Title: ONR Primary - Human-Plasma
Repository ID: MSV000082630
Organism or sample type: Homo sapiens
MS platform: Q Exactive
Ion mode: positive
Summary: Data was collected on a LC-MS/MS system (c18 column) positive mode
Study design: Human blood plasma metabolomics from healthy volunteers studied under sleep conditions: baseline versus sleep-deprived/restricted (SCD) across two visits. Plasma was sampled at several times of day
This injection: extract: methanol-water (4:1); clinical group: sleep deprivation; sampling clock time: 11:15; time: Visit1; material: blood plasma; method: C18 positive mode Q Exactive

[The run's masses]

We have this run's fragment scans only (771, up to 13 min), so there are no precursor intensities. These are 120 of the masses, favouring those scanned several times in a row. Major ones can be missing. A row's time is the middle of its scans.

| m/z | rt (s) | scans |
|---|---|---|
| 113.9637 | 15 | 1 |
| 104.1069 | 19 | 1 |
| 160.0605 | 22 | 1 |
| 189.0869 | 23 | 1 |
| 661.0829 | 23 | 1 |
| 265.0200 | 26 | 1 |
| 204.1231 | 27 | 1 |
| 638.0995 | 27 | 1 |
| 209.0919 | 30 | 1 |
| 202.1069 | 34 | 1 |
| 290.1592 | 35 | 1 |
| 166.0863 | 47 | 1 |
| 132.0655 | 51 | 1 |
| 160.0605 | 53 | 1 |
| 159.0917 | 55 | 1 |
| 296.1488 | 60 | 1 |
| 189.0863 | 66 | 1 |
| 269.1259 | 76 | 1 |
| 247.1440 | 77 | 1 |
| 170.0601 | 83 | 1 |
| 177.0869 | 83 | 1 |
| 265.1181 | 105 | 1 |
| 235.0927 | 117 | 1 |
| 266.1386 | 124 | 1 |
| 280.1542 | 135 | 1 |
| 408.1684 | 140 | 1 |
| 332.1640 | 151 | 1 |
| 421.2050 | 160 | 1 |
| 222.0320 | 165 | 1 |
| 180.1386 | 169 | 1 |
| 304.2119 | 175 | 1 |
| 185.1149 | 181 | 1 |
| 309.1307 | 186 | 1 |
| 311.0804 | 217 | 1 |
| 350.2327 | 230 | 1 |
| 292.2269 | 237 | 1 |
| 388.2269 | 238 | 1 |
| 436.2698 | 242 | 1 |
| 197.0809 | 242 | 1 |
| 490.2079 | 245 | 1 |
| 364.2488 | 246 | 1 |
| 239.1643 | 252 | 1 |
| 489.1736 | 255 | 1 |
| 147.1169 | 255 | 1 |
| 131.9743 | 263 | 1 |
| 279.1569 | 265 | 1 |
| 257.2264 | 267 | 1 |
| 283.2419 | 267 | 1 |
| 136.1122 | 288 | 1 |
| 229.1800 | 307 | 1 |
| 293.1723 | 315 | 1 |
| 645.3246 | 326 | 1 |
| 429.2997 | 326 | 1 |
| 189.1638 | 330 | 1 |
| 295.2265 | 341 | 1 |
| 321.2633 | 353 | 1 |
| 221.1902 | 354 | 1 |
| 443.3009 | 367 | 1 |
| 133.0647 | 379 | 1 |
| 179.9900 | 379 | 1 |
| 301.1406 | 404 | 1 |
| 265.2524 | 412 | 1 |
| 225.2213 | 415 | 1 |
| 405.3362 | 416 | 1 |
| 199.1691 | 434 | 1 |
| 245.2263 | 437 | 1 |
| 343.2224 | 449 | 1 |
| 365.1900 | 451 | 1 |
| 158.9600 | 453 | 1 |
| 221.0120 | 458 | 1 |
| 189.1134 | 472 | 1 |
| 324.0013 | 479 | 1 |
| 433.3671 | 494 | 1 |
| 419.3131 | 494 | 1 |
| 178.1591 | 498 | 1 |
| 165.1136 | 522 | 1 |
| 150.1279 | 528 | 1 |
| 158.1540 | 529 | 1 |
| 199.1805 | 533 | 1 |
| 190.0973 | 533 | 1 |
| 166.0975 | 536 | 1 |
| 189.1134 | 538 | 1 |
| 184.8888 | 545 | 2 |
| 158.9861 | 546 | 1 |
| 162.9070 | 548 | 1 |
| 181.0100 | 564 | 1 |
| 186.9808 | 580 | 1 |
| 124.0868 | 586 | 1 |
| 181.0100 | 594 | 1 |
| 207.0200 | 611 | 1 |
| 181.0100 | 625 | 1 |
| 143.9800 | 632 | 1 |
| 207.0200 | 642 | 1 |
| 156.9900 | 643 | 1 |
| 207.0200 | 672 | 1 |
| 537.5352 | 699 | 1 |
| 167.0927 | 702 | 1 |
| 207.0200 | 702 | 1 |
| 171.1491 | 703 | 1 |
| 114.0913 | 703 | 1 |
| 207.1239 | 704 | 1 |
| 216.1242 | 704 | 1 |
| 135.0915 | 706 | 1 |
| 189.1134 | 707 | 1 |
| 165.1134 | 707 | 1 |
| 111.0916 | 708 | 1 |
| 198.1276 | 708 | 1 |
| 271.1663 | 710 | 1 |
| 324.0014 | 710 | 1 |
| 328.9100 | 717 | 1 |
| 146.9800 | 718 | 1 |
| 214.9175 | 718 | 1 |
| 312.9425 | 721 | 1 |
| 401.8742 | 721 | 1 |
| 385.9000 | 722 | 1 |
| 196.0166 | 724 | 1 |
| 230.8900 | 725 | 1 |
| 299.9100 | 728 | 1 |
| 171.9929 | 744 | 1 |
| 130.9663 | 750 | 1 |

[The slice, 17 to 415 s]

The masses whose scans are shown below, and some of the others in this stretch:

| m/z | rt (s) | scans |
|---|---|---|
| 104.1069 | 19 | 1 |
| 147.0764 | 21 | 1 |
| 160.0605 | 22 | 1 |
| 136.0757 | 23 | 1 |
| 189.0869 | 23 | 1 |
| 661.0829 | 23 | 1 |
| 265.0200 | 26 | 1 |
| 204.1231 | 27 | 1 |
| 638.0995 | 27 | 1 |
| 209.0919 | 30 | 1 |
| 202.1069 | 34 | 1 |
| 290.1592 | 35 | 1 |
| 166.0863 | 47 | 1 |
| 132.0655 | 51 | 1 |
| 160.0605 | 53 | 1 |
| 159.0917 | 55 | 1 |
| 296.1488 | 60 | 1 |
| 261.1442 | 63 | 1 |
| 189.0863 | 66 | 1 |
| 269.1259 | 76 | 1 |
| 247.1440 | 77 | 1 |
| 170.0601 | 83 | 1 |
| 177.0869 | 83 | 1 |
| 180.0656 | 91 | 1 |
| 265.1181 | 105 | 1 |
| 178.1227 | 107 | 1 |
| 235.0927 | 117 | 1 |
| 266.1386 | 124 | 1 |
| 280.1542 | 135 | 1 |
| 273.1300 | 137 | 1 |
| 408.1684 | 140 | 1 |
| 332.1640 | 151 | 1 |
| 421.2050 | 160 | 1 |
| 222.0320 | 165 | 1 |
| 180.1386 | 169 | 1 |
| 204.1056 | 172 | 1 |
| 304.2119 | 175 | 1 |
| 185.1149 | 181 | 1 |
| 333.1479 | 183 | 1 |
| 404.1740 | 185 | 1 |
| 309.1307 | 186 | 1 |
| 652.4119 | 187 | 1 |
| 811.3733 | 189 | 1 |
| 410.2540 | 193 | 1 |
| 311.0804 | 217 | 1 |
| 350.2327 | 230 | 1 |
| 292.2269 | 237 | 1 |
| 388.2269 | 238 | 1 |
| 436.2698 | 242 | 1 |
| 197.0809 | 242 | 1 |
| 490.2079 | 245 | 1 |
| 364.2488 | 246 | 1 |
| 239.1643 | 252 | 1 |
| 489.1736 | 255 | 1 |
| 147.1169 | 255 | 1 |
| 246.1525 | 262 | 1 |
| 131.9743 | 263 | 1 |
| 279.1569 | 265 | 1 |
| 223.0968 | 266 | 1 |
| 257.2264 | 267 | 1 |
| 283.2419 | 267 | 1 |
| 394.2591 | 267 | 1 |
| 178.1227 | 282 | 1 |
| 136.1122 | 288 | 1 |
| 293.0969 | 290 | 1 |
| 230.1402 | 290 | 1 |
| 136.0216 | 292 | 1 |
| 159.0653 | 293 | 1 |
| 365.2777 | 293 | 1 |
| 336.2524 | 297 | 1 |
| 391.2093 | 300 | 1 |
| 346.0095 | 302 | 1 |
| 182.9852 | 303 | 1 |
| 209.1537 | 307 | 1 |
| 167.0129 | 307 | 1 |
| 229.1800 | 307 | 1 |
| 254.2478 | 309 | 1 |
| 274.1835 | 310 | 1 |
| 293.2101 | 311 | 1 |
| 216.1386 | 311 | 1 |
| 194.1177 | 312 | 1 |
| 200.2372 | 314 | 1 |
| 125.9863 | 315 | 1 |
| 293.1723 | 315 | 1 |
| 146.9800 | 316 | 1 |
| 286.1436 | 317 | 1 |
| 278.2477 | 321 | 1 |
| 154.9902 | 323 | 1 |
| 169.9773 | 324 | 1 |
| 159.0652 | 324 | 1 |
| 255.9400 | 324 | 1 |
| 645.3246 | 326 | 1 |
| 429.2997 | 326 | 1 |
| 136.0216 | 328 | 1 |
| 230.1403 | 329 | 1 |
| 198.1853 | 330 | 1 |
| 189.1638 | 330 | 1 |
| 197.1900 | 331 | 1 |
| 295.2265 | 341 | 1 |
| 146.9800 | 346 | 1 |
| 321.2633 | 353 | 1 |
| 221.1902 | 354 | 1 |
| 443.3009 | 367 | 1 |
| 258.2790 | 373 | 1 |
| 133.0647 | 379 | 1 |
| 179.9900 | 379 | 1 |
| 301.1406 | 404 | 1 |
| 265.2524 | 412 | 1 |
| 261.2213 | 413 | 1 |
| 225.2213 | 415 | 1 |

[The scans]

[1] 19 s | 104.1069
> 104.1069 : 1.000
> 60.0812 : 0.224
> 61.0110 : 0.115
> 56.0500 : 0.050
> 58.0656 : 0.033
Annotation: C5H14NO, seen as [M]+; assigned to Choline, C[N+](C)(C)CCO. Estimated probability 0.96. Class: Organonitrogen compounds.
Ranked candidates for C5H14NO [M]+:
Choline, C[N+](C)(C)CCO 0.96
not listed 0.04
Annotated peaks:
104.1069 C5H14NO+ precursor
60.0812 C3H10N+ protonated trimethylamine
58.0656 C3H8N+ dimethyliminium
56.0500 C3H6N+

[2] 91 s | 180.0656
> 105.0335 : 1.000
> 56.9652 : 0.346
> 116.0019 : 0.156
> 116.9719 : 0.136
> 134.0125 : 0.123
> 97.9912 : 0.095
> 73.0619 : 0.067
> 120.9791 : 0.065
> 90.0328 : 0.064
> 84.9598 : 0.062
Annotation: The ion is C9H10NO3+. Estimated probability 1.00. Class: Benzene and substituted derivatives.
Annotated peaks:
105.0335 C7H5O+

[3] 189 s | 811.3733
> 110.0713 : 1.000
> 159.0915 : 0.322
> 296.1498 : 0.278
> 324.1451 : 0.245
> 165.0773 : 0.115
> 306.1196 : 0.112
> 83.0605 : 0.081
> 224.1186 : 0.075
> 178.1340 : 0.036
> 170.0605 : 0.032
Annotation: The ion is C37H51N10O11+. Estimated probability 0.94.
Annotated peaks:
306.1196 C13H16N5O4+
224.1186 C14H14N3+
165.0773 C7H9N4O+
159.0915 C10H11N2+
110.0713 C5H8N3+
83.0605 C4H7N2+

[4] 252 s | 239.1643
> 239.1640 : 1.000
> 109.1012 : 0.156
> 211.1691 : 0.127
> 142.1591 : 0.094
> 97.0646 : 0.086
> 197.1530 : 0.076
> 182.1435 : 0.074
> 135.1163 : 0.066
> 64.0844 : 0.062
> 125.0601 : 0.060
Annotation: Tentative composition C14H23O3+. Estimated probability 0.90.
Ranked candidates for C14H22O3 [M+H]+:
geranyl acetoacetate, CC(=O)CC(=O)OCC=C(C)CCC=C(C)C 0.32
not listed 0.68
Annotated peaks:
239.1640 C14H23O3+ precursor
211.1691 C13H23O2+
197.1530 C12H21O2+
135.1163 C10H15+
125.0601 C7H9O2+
109.1012 C8H13+
97.0646 C6H9O+

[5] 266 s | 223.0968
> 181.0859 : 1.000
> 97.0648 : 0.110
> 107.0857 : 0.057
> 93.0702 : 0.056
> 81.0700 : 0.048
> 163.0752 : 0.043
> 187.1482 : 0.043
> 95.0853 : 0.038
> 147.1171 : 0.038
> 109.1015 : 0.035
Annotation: The ion is C12H15O4+. Estimated probability 0.99.
Annotated peaks:
181.0859 C10H13O3+
163.0752 C10H11O2+
107.0857 C8H11+
97.0648 C6H9O+
93.0702 C7H9+
81.0700 C6H9+

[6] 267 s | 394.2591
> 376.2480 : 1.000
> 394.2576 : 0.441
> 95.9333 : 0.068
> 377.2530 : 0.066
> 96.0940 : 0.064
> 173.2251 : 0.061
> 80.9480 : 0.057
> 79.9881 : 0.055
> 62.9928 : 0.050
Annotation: The ion is C22H36NO5+. Estimated probability 0.91.
Ranked candidates for C22H35NO5 [M+H]+:
CC[N+]1([O-])CC2(C)CCC(O)C34C2CC(C31)C12CCC(CC14)C(O)(CO)C2O 0.09
CCN1CC2(C)CCC(O)C34C1C(C(O)C23)C12CC(CCC14)C(O)(CO)C2O 0.04
Paniculamine, CC[N+]1([O-])CC2(C)CC(O)CC34C2CC(C31)C12CCC(CC14)C(O)(CO)C2O 0.04
not listed 0.83
Annotated peaks:
394.2576 C22H36NO5+ precursor
376.2480 C22H34NO4+

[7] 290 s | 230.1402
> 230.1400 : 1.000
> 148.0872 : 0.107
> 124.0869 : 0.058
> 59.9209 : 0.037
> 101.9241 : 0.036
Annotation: Tentative composition C12H16N5+. Estimated probability 0.53.
Annotated peaks:
230.1400 C12H16N5+ precursor
148.0872 C8H10N3+
124.0869 C6H10N3+

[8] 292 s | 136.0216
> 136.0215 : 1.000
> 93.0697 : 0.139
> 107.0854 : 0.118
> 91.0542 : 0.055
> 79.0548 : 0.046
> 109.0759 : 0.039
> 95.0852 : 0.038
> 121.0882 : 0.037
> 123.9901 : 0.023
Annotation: Tentative composition C7H6NS+. This scan alone may not settle the call.

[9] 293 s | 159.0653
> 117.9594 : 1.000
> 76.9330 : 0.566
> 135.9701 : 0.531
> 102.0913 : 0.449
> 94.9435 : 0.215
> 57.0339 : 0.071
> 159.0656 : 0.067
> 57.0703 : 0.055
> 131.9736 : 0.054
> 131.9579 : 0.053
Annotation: Likely inorganic or metal-containing ion. This scan alone may not settle the call. Estimated probability 0.78.

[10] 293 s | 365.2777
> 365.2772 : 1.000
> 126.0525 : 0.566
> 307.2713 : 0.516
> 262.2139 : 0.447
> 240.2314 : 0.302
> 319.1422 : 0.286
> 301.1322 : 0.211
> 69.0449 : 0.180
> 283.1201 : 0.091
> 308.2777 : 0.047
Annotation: [M+Na]+ of C19H38N2O3; probably Lauramidopropyl betaine, CCCCCCCCCCCC(=O)NCCC[N+](C)(C)CC(=O)[O-] or a near isomer. Estimated probability 0.90. Class: Carboxylic acids and derivatives.
Annotated peaks:
365.2772 C19H38N2NaO3+ precursor
307.2713 C17H36N2NaO+
262.2139 C15H29NNaO+
240.2314 C15H30NO+
126.0525 C4H9NNaO2+
69.0449 C3H5N2+

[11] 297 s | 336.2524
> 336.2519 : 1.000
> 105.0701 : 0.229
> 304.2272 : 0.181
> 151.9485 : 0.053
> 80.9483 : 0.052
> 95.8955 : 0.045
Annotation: Tentative composition C20H34NO3+. This scan alone may not settle the call. Estimated probability 0.85.
Annotated peaks:
336.2519 C20H34NO3+ precursor
304.2272 C19H30NO2+
105.0701 C8H9+

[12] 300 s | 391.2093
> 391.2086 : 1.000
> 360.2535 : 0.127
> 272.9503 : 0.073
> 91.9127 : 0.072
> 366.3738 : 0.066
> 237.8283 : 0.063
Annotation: Tentative composition C20H32NaO6+.

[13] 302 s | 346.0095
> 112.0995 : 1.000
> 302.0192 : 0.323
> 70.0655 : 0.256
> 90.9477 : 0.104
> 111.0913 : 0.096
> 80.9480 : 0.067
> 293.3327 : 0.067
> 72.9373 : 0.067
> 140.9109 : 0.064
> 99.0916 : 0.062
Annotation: Mass differences fit CO2 to 302.0192. Fragments with one fitting formula: 111.0913 C6H11N2+, 99.0916 C5H11N2+, 70.0655 C4H8N+.

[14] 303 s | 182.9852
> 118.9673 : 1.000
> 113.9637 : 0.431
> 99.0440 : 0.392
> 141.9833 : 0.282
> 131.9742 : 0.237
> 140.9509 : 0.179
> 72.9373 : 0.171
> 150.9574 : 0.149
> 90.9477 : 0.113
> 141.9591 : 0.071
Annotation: Likely inorganic or metal-containing ion. Estimated probability 0.80.

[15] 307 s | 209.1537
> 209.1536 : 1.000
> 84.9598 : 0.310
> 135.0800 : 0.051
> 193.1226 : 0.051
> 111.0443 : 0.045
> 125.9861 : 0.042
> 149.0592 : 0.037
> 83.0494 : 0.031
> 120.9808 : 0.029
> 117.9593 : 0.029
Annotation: C13H21O2+; most likely C13H20O2 as [M+H]+. No structure assigned.

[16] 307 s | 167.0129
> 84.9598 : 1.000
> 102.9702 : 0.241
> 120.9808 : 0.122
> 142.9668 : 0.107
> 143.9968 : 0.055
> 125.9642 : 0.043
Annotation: Likely inorganic or metal-containing ion. Estimated probability 0.80.

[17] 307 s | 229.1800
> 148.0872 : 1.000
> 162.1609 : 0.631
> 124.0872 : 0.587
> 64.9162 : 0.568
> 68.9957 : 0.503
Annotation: Tentative composition C13H25O3+. This scan alone may not settle the call.

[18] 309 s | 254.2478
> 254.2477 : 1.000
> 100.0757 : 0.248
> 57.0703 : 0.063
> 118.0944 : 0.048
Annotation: C16H32NO+; most likely C16H31NO as [M+H]+. No structure assigned. Estimated probability 0.72.
Annotated peaks:
254.2477 C16H32NO+ precursor
100.0757 C5H10NO+
57.0703 C4H9+

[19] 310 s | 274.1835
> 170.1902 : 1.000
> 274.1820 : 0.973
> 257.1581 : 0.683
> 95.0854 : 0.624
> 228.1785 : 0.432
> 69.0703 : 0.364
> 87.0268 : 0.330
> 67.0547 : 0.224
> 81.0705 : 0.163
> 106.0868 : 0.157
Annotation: [M+H]+ of C14H27NO2S; a weak lead is 2-decyl-1,3-thiazolidine-4-carboxylic acid, CCCCCCCCCCC1NC(C(=O)O)CS1 or something close to it. Estimated probability 0.55. Class: Carboxylic acids and derivatives.
Annotated peaks:
274.1820 C14H28NO2S+ precursor
228.1785 C13H26NS+
170.1902 C11H24N+
106.0868 C4H12NO2+
95.0854 C7H11+
87.0268 C4H7S+
81.0705 C6H9+
69.0703 C5H9+
67.0547 C5H7+

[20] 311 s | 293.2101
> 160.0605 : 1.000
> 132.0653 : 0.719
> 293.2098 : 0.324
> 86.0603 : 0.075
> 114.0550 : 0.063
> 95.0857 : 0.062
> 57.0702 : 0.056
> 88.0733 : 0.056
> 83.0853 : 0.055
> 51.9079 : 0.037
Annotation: Fragments with one fitting formula: 95.0857 C7H11+, 86.0603 C4H8NO+, 83.0853 C6H11+, 57.0702 C4H9+.

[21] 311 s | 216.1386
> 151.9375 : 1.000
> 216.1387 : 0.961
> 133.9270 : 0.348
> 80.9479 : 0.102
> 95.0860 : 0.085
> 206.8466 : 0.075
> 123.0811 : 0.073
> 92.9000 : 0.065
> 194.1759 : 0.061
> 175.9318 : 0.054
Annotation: Likely inorganic or metal-containing ion. Estimated probability 0.80.

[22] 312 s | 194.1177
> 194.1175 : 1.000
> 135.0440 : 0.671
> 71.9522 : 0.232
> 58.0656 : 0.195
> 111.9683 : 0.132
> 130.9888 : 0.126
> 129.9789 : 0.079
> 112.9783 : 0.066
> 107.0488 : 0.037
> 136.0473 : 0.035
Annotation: C11H16NO2+; most likely C11H16NO2 as [M]+. No structure assigned. Estimated probability 0.81.
Ranked candidates for C11H16NO2 [M]+:
(4-carboxyphenyl)methyl-trimethylazanium, C[N+](C)(C)Cc1ccc(C(=O)O)cc1 0.48
(3-carboxyphenyl)methyl-trimethylazanium, C[N+](C)(C)Cc1cccc(C(=O)O)c1 0.03
not listed 0.49
Annotated peaks:
194.1175 C11H16NO2+ precursor
135.0440 C8H7O2+
107.0488 C7H7O+
58.0656 C3H8N+

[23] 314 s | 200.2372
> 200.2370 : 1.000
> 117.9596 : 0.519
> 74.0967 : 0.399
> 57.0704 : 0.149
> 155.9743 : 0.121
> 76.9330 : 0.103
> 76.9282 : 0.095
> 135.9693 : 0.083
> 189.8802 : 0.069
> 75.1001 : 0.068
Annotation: The ion is C13H30N+.

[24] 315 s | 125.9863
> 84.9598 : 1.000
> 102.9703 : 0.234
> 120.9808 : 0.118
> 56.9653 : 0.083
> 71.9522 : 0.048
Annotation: Probably not a sample metabolite as such: calcium adduct ion, CaC3H4NO2+. Estimated probability 0.65.

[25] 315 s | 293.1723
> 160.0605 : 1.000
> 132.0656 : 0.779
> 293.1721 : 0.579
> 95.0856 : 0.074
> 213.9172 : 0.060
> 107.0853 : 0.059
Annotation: Fragments with one fitting formula: 160.0605 C6H10NO4+, 132.0656 C5H10NO3+, 107.0853 C8H11+, 95.0856 C7H11+.

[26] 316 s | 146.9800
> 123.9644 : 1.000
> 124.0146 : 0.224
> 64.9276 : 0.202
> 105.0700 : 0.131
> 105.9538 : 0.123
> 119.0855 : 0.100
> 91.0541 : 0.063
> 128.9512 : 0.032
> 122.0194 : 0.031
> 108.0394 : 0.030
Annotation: Likely inorganic or metal-containing ion. This scan alone may not settle the call. Estimated probability 0.72.

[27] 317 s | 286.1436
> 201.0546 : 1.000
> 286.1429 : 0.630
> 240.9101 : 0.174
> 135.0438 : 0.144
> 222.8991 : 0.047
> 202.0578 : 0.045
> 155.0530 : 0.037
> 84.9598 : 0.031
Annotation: The ion is C17H20NO3+. Estimated probability 0.97. Class: Benzodioxoles. This scan alone may not settle the call.
Annotated peaks:
286.1429 C17H20NO3+ precursor
201.0546 C12H9O3+
135.0438 C8H7O2+

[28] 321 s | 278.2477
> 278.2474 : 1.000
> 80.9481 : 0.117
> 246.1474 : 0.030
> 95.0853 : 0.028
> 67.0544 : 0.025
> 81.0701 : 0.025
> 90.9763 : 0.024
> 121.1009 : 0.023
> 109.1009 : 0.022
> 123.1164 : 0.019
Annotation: Tentative composition C18H32NO+. This scan alone may not settle the call.

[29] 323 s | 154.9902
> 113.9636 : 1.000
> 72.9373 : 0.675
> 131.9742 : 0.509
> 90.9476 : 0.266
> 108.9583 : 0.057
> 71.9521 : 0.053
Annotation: Likely inorganic or metal-containing ion. Estimated probability 0.80.

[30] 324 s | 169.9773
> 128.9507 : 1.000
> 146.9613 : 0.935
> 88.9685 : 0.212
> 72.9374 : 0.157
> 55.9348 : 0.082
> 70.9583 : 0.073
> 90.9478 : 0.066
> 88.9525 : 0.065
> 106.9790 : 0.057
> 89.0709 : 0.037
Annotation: Likely inorganic or metal-containing ion. Estimated probability 0.80.

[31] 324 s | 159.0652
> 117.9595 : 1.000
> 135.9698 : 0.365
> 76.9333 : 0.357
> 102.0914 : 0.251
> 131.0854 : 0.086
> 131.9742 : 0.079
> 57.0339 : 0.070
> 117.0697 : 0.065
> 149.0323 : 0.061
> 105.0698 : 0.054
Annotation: Likely inorganic or metal-containing ion. This scan alone may not settle the call. Estimated probability 0.78.

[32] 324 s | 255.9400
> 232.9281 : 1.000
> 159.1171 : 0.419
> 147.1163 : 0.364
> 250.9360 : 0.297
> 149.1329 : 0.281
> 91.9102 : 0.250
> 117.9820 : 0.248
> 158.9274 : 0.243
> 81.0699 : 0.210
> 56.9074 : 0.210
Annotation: Likely inorganic or metal-containing ion. Estimated probability 0.65.

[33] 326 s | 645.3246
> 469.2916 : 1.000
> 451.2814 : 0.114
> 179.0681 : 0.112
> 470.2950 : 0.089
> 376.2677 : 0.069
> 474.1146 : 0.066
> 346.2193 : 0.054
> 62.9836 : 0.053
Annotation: C33H50NaO11+; most likely C33H50O11 as [M+Na]+. No structure assigned. Estimated probability 0.90. Class: Steroids and steroid derivatives.
Annotated peaks:
469.2916 C27H42NaO5+
451.2814 C27H40NaO4+
179.0681 C8H12NaO3+
62.9836 C2NaO+

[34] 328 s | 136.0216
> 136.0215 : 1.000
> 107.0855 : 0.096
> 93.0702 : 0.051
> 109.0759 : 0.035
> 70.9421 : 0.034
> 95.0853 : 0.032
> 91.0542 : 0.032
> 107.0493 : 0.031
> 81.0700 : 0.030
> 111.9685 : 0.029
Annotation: Tentative composition C7H6NS+.

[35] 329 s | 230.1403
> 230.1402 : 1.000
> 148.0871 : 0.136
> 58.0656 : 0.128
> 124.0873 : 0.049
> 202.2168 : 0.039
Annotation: Tentative composition C12H16N5+. Estimated probability 0.56.
Ranked candidates for C12H15N5 [M+H]+:
Cc1cc(Nc2cc(C)nc(C)n2)nc(C)n1 0.45
not listed 0.55
Annotated peaks:
230.1402 C12H16N5+ precursor
148.0871 C8H10N3+
124.0873 C6H10N3+
58.0656 C3H8N+

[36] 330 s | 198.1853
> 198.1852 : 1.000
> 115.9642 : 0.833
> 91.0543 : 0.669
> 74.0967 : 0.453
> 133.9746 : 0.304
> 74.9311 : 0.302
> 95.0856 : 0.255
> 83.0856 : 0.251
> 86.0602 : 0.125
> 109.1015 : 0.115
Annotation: The ion is C12H24NO+. This scan alone may not settle the call. Estimated probability 0.97.
Annotated peaks:
198.1852 C12H24NO+ precursor
109.1015 C8H13+
95.0856 C7H11+
91.0543 C7H7+
86.0602 C4H8NO+
83.0856 C6H11+
74.0967 C4H12N+

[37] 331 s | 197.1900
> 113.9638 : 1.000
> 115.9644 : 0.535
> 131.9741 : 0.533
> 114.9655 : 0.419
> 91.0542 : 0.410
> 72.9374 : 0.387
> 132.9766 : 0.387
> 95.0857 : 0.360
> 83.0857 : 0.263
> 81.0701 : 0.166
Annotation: The ion is C13H25O+. This ion alone may not settle the call. Some main peaks are unassigned, so the spectrum may be mixed.

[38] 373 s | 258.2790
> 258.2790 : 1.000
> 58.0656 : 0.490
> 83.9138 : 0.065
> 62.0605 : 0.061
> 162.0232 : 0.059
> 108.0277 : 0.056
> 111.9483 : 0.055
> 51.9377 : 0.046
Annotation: The ion is C16H36NO+. Estimated probability 0.96.
Annotated peaks:
258.2790 C16H36NO+ precursor
62.0605 C2H8NO+
58.0656 C3H8N+

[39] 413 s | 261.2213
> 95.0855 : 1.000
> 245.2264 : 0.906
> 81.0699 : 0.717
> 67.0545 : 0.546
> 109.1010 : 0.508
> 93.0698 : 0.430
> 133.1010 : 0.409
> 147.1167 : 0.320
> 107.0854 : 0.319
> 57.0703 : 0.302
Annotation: The ion is C18H29O+. Estimated probability 1.00.
Annotated peaks:
147.1167 C11H15+
133.1010 C10H13+
109.1010 C8H13+
107.0854 C8H11+
95.0855 C7H11+
93.0698 C7H9+
81.0699 C6H9+
67.0545 C5H7+
57.0703 C4H9+

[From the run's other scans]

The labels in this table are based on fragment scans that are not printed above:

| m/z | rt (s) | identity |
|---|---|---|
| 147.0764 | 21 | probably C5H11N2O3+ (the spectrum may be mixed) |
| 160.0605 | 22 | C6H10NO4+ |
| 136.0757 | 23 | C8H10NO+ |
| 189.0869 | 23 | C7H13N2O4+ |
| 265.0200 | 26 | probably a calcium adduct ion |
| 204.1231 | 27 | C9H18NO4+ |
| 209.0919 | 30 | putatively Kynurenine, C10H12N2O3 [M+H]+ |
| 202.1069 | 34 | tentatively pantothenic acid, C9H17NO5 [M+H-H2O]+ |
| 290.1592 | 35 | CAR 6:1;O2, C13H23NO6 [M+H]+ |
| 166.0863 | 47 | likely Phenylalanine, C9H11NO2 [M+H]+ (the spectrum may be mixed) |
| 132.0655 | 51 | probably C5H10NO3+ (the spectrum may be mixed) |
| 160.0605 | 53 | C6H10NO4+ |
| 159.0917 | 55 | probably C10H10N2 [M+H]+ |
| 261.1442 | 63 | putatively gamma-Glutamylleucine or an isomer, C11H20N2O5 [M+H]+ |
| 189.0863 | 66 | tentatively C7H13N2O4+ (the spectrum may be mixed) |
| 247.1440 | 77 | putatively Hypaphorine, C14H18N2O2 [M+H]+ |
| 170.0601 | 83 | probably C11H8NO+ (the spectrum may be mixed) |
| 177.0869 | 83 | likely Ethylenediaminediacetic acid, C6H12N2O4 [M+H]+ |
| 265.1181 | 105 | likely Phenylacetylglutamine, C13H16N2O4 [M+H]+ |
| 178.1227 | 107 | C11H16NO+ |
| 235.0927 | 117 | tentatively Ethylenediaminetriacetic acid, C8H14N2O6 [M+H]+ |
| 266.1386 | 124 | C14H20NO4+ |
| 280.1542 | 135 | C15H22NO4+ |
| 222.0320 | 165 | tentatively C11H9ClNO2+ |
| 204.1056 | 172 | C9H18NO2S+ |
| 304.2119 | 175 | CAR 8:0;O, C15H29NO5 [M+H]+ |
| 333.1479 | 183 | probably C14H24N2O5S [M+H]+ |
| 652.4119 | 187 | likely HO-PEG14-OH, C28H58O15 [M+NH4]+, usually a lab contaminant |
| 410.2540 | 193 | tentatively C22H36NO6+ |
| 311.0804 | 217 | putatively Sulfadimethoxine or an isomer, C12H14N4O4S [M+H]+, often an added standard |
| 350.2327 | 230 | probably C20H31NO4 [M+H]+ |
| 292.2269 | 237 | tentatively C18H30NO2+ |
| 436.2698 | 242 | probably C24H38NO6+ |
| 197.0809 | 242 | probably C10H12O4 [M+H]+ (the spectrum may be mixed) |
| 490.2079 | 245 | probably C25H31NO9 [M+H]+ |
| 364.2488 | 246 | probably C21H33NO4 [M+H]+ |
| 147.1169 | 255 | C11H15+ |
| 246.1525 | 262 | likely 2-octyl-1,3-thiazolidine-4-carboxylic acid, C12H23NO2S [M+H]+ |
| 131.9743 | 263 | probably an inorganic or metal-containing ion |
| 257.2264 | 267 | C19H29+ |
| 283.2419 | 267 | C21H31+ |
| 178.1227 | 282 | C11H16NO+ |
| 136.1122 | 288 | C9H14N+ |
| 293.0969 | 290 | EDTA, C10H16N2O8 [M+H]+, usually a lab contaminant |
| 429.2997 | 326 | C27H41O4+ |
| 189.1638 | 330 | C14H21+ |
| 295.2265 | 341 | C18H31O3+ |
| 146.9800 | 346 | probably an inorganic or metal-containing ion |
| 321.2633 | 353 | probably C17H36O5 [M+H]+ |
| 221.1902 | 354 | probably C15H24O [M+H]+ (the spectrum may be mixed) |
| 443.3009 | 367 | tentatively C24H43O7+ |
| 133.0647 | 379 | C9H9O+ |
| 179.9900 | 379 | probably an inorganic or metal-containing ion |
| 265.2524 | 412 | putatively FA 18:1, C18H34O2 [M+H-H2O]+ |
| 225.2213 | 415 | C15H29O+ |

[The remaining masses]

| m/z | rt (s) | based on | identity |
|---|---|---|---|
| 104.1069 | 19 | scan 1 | Choline, C5H14NO [M]+ |
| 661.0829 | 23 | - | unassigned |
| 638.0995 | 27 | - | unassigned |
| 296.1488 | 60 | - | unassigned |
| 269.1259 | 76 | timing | probably [M+Na]+ of the molecule that gives 247.1440 (putatively Hypaphorine) |
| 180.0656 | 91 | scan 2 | C9H10NO3+ |
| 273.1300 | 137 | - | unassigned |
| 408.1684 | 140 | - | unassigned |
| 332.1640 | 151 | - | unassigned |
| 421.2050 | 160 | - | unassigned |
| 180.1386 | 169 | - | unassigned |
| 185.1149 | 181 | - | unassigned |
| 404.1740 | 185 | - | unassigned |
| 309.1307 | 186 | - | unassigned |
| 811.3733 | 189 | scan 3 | C37H51N10O11+ |
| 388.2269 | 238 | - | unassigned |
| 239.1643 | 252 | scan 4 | tentatively C14H23O3+ |
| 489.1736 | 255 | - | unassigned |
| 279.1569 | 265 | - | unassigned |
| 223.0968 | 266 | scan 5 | C12H15O4+ |
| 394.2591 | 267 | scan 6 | C22H36NO5+ |
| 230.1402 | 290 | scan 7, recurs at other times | tentatively C12H16N5+ (perhaps background, or a peak's tail) |
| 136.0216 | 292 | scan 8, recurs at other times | tentatively C7H6NS+ (perhaps background, or a peak's tail) |
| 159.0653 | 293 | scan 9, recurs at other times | probably an inorganic or metal-containing ion (perhaps background, or a peak's tail) |
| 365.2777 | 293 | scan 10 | likely Lauramidopropyl betaine or an isomer, C19H38N2O3 [M+Na]+, usually a lab contaminant |
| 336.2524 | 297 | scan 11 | tentatively C20H34NO3+ |
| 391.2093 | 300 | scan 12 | tentatively C20H32NaO6+ |
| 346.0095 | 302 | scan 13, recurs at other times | unassigned (perhaps background, or a peak's tail) |
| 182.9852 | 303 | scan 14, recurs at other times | probably an inorganic or metal-containing ion (perhaps background, or a peak's tail) |
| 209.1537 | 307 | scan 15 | probably C13H20O2 [M+H]+ |
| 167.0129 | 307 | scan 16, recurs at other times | probably an inorganic or metal-containing ion (perhaps background, or a peak's tail) |
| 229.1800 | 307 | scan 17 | tentatively C13H25O3+ |
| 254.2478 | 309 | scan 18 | probably C16H31NO [M+H]+ |
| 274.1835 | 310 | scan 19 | tentatively 2-decyl-1,3-thiazolidine-4-carboxylic acid or an isomer, C14H27NO2S [M+H]+ |
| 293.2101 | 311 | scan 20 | unassigned |
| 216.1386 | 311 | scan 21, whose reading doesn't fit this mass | unassigned |
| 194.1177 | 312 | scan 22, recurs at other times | probably C11H16NO2 [M]+ (perhaps background, or a peak's tail) |
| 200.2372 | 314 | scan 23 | probably C13H30N+ |
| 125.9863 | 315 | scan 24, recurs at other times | probably a calcium adduct ion (perhaps background, or a peak's tail) |
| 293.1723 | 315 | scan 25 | unassigned |
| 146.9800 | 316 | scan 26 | probably an inorganic or metal-containing ion |
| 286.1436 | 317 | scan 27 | probably C17H20NO3+ |
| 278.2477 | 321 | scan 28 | tentatively C18H32NO+ |
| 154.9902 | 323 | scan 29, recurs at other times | probably an inorganic or metal-containing ion (perhaps background, or a peak's tail) |
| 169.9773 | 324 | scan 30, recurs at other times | probably an inorganic or metal-containing ion (perhaps background, or a peak's tail) |
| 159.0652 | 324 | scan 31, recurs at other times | probably an inorganic or metal-containing ion (perhaps background, or a peak's tail) |
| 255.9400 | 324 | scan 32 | probably an inorganic or metal-containing ion |
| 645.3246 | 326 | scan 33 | probably C33H50O11 [M+Na]+ |
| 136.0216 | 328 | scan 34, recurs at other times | tentatively C7H6NS+ (perhaps background, or a peak's tail) |
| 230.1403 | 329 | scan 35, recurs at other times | tentatively C12H16N5+ (perhaps background, or a peak's tail) |
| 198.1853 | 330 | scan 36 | probably C12H24NO+ |
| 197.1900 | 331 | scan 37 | probably C13H25O+ (the spectrum may be mixed) |
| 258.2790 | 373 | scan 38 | C16H36NO+ |
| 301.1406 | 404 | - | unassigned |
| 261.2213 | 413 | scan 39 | C18H29O+ |

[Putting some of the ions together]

- At 77 s, 2 masses probably come from one molecule, putatively Hypaphorine (C14H18N2O2): 247.1440 [M+H]+ and 269.1259 [M+Na]+.